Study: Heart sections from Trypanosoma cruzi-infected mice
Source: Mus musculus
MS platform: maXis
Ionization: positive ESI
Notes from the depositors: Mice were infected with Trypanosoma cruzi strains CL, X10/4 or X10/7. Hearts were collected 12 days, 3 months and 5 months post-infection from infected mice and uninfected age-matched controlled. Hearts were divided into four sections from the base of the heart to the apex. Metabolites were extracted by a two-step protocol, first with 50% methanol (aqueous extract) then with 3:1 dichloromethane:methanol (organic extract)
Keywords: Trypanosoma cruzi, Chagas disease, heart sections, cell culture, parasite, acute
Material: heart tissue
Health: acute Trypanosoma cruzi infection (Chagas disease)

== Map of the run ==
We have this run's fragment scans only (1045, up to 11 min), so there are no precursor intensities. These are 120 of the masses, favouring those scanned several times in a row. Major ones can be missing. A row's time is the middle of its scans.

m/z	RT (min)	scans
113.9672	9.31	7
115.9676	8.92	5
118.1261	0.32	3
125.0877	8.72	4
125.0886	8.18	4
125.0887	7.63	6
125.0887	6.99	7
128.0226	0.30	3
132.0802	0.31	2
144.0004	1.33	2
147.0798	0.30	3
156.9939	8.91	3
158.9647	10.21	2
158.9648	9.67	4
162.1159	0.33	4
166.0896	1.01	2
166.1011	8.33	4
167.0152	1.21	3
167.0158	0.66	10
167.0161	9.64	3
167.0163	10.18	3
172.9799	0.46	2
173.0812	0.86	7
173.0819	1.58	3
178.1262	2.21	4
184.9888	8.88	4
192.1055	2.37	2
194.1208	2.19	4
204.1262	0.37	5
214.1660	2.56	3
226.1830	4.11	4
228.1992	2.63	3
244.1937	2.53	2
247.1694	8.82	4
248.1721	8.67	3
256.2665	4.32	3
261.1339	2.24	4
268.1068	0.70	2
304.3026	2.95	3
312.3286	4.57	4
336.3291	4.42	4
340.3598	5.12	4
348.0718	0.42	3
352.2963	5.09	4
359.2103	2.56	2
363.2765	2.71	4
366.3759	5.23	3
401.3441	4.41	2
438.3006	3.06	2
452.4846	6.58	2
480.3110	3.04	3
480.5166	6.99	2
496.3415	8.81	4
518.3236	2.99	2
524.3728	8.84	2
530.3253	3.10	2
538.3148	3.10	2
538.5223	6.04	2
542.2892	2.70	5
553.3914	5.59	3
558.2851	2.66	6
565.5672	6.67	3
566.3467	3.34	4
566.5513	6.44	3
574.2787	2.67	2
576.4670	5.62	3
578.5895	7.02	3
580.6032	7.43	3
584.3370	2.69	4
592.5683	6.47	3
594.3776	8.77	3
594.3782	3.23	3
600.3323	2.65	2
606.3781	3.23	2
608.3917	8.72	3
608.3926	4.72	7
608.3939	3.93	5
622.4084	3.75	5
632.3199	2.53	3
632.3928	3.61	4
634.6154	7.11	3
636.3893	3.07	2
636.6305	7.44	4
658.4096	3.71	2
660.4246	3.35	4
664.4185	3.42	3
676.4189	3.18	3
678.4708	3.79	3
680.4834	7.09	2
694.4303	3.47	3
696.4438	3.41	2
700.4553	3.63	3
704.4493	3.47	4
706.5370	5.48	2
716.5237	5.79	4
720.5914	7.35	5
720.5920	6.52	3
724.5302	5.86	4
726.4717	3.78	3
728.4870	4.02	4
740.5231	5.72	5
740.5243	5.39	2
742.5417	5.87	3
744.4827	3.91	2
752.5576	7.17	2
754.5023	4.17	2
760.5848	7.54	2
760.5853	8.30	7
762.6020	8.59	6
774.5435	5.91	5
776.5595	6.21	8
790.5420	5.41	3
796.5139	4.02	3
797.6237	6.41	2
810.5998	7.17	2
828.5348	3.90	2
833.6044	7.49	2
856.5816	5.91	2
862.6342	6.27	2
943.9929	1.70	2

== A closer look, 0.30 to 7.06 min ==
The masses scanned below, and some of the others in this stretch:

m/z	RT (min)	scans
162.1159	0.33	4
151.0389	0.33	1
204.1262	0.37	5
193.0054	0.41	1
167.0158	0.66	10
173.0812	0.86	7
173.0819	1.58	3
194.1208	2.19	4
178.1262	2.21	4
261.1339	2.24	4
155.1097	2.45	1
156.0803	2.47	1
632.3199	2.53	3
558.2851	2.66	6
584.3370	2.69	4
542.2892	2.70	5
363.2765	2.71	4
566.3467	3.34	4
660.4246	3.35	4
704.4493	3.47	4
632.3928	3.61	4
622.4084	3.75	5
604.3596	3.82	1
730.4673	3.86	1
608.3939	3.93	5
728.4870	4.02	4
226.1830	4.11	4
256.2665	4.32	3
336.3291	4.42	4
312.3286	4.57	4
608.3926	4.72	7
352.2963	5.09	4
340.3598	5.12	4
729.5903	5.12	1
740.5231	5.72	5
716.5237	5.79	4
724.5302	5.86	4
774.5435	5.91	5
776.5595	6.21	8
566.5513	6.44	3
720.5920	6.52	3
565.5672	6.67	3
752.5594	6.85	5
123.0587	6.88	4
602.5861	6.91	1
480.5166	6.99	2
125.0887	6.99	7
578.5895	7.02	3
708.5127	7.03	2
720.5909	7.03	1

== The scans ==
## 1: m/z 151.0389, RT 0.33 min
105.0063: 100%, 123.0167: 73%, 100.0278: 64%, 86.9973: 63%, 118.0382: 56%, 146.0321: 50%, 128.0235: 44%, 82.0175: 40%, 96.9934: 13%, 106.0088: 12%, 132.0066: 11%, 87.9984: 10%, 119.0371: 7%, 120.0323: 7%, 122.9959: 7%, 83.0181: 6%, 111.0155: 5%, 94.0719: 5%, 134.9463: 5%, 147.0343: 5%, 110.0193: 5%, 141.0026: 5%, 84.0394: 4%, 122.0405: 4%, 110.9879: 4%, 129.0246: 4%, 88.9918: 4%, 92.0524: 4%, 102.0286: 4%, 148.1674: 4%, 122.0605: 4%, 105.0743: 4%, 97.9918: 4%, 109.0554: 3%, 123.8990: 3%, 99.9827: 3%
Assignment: Best ion formula, uncertain: C8H7O3+. Another ion of the same compound would help confirm this. Much of the strong signal is not assigned to this ion.

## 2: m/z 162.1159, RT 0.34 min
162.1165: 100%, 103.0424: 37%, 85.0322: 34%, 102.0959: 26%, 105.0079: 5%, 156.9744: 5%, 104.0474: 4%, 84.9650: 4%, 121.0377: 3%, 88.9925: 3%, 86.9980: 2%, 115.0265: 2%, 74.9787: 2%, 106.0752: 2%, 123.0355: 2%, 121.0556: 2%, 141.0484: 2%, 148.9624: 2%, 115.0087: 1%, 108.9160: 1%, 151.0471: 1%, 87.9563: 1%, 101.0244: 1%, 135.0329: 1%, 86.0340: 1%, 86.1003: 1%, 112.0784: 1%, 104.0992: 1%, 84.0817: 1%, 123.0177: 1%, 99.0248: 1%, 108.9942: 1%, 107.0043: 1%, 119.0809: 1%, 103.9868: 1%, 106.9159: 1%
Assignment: Precursor loses C3H9N to 103.0424, C2H4O2 to 102.0959. Formula: undetermined. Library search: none.

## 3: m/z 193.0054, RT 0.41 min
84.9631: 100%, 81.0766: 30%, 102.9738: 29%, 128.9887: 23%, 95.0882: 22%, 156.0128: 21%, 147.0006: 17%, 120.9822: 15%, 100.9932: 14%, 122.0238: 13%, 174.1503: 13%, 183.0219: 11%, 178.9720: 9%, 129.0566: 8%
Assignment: Precursor loses CH2O2 to 147.0006, CH2O2 + H2O to 128.9887. Formula: undetermined. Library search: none.

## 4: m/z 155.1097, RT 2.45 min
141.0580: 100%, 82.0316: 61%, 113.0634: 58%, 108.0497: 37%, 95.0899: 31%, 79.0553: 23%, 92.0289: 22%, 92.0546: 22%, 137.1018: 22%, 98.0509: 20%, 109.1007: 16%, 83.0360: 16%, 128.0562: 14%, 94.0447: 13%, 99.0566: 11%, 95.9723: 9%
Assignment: Precursor loses C3H6 to 113.0634. Formula: undetermined. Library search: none.

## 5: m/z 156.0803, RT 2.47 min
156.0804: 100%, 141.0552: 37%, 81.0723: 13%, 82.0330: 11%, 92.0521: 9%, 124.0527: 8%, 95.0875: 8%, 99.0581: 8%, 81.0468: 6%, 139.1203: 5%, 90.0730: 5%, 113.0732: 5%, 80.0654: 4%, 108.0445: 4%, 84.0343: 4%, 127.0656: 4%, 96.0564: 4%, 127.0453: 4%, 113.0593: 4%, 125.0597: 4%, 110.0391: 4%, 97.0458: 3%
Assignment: Best ion formula, uncertain: C11H10N+. Possibly formed in the source.

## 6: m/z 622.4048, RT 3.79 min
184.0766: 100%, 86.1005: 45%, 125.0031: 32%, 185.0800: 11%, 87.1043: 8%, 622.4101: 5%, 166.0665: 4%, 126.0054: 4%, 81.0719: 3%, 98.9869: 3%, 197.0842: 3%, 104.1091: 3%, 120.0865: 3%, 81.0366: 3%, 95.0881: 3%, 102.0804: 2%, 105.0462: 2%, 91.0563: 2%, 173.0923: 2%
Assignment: A weak lead: PC 23:1;O, C31H60NO9P, [M+H]+. (p = 0.90)

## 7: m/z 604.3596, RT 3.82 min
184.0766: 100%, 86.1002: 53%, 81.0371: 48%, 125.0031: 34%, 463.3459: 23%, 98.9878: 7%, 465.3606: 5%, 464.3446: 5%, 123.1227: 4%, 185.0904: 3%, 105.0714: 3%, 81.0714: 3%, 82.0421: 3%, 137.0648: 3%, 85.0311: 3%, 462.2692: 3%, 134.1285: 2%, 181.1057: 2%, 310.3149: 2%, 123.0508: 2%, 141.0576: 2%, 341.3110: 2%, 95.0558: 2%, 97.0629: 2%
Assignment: Best ion formula, uncertain: C28H56NNaO9P+. Another ion of the same compound would help confirm this. (p = 0.71).
Peak assignments:
m/z 465.3606 C26H50NaO5+
m/z 464.3446 C24H51NO5P+

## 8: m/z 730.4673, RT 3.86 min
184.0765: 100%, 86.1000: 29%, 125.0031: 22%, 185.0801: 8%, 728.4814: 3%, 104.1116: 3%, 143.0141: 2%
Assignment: Likely formula C38H68NO10P ([M+H]+, ion C38H69NO10P+). (p = 0.83)

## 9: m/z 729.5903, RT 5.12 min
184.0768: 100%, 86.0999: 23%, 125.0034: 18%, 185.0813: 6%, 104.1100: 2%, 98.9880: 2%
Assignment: Probably SM 36:2;O2, C41H81N2O6P, as [M+H]+. A better scan would help confirm this. (p = 0.86)

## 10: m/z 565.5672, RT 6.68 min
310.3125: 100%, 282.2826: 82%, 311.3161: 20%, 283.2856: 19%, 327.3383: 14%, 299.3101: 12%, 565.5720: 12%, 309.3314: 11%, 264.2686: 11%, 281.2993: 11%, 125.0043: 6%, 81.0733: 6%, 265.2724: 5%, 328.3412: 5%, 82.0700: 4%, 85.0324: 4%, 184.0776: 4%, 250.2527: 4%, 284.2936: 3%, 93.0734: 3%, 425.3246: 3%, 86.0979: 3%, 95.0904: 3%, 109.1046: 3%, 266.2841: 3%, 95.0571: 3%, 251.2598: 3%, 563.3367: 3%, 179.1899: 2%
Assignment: Likely N-[2-(hexadecanoylamino)ethyl]octadecanamide, CCCCCCCCCCCCCCCCCC(=O)NCCNC(=O)CCCCCCCCCCCCCCC or a close isomer (C36H72N2O2, [M+H]+). (p = 0.71).
Peak assignments:
m/z 565.5720 precursor
m/z 327.3383 C20H43N2O+
m/z 310.3125 C20H40NO+
m/z 282.2826 C18H36NO+
m/z 264.2686 C18H34N+

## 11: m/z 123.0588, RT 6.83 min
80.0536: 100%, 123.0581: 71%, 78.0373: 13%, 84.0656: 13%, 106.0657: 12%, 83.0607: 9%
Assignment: Precursor loses HNCO to 80.0536, CH3NO to 78.0373. Formula: undetermined. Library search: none.

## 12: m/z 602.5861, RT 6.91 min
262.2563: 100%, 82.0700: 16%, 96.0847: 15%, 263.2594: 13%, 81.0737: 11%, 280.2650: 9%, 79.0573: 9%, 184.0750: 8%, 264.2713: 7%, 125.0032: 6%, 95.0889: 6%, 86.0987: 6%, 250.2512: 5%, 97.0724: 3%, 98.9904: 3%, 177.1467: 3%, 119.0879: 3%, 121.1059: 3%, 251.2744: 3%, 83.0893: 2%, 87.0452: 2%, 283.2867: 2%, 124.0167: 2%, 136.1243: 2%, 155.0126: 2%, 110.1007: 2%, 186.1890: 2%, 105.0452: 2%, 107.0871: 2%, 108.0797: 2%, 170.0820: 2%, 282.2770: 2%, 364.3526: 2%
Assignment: Best ion formula, uncertain: C40H76NO2+. Much of the strong signal is not assigned to this ion.

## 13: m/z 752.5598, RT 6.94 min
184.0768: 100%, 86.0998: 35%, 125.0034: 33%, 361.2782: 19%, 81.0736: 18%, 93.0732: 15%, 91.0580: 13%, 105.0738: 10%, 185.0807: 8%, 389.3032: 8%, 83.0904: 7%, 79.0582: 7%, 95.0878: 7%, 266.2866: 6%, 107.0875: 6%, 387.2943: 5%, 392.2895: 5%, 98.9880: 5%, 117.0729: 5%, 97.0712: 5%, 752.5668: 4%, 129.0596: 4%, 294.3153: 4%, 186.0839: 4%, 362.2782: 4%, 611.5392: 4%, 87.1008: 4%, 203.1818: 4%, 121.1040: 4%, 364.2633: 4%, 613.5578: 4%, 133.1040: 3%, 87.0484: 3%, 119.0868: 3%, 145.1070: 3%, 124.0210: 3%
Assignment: Best ion formula, uncertain: C43H79NO7P+. A better scan would help confirm this. (p = 0.66).
Peak assignments:
m/z 752.5668 precursor
m/z 392.2895 C20H43NO4P+
m/z 389.3032 C25H41O3+
m/z 362.2782 C19H41NO3P+
m/z 294.3153 C20H40N+
m/z 266.2866 C18H36N+

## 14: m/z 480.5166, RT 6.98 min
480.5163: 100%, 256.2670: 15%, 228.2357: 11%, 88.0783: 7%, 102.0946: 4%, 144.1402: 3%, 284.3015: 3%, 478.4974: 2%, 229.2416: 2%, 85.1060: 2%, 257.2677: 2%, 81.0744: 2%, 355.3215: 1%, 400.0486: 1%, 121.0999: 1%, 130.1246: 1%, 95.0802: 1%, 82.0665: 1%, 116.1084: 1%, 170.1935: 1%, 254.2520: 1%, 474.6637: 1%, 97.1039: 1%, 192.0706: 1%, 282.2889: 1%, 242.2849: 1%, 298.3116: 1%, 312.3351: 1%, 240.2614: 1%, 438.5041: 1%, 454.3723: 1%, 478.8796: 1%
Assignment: Best ion formula, uncertain: C32H66NO+. A better scan would help confirm this.

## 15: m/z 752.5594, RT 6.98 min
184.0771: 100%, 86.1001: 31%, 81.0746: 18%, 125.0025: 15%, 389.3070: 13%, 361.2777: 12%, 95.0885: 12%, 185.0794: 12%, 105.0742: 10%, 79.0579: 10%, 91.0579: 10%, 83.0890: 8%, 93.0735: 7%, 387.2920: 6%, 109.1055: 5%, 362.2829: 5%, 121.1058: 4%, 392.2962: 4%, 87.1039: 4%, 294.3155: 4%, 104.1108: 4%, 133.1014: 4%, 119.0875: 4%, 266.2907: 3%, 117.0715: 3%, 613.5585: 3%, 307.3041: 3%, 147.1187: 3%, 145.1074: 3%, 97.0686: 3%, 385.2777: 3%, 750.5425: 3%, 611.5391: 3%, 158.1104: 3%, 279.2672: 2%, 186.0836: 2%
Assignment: Ion formula C43H79NO7P+; adduct and structure open. A better scan would help confirm this. (p = 0.91).
Peak assignments:
m/z 389.3070 C25H41O3+

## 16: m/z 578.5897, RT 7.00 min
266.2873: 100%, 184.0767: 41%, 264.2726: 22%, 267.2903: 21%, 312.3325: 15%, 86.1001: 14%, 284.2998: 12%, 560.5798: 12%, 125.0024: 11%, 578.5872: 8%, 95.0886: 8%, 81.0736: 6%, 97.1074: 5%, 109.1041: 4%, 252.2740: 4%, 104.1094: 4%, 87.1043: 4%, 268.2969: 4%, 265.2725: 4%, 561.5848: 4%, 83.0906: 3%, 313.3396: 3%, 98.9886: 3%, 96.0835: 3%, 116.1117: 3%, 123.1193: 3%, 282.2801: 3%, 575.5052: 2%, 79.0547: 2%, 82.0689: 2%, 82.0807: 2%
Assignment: Precursor loses H2O to 560.5798. Tentative formulas, best first: C38H76NO2+ 0.86. If C38H76NO2+: assigned ions: 560.5798 C38H74NO+, 266.2873 C18H36N+. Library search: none.

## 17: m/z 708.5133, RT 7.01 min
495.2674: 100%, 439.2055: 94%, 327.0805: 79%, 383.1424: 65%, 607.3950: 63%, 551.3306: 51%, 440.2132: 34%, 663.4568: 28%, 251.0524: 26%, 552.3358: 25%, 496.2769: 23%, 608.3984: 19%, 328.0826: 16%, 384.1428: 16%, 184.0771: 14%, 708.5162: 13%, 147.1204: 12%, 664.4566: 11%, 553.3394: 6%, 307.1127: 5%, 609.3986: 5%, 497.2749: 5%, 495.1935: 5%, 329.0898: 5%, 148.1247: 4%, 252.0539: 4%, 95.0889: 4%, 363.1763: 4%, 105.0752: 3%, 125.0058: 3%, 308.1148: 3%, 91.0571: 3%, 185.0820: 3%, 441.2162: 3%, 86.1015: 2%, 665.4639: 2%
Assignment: Precursor loses C2H7N to 663.4568. Tentative formulas, best first: C37H75NO9P+ 0.12. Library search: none.

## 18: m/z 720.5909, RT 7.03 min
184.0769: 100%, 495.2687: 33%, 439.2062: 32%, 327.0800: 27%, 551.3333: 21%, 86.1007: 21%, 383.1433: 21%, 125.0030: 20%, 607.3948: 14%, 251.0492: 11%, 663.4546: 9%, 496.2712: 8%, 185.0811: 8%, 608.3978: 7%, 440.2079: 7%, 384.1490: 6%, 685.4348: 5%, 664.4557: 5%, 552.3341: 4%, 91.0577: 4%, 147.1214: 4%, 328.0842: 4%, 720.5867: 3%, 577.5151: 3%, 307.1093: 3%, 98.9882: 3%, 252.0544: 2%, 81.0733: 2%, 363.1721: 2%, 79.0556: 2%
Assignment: Likely formula C40H82NO7P ([M+H]+, ion C40H83NO7P+).

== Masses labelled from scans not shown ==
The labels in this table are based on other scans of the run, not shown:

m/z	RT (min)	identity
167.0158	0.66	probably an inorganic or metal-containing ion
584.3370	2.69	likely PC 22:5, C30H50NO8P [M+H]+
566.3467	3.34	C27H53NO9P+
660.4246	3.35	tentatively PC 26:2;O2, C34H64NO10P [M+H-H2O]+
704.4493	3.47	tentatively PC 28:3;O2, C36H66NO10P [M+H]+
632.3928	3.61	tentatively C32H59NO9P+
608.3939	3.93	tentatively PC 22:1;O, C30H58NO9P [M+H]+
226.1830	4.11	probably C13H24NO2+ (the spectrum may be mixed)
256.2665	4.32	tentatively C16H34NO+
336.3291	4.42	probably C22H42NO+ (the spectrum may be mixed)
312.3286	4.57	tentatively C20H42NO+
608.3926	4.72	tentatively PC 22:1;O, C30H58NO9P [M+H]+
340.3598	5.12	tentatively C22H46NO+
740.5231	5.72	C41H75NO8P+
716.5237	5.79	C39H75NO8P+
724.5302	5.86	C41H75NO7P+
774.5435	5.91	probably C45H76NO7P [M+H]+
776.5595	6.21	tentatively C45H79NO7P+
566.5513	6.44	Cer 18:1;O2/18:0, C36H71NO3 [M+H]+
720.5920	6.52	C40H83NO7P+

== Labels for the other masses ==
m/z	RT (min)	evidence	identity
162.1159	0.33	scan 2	unknown
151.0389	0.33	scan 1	tentatively C8H7O3+ (the spectrum may be mixed)
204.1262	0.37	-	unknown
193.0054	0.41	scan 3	unknown
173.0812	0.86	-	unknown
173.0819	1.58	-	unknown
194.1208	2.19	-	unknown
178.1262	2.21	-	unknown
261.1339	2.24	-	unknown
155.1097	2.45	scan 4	unknown
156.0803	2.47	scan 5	tentatively C11H10N+
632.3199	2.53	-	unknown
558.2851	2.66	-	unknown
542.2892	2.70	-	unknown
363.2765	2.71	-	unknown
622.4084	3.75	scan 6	tentatively PC 23:1;O, C31H60NO9P [M+H]+
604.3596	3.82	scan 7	tentatively C28H56NNaO9P+
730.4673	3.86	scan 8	probably C38H68NO10P [M+H]+
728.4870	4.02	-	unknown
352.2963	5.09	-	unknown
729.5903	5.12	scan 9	likely SM 36:2;O2, C41H81N2O6P [M+H]+
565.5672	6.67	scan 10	likely N-[2-(hexadecanoylamino)ethyl]octadecanamide or an isomer, C36H72N2O2 [M+H]+, usually a lab contaminant
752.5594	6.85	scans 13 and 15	tentatively C43H79NO7P+
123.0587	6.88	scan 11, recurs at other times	unknown (perhaps background, or a peak's tail)
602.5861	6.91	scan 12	tentatively C40H76NO2+ (the spectrum may be mixed)
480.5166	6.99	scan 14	tentatively C32H66NO+
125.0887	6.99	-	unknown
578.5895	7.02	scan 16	unknown
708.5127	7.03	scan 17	unknown
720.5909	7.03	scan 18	probably C40H82NO7P [M+H]+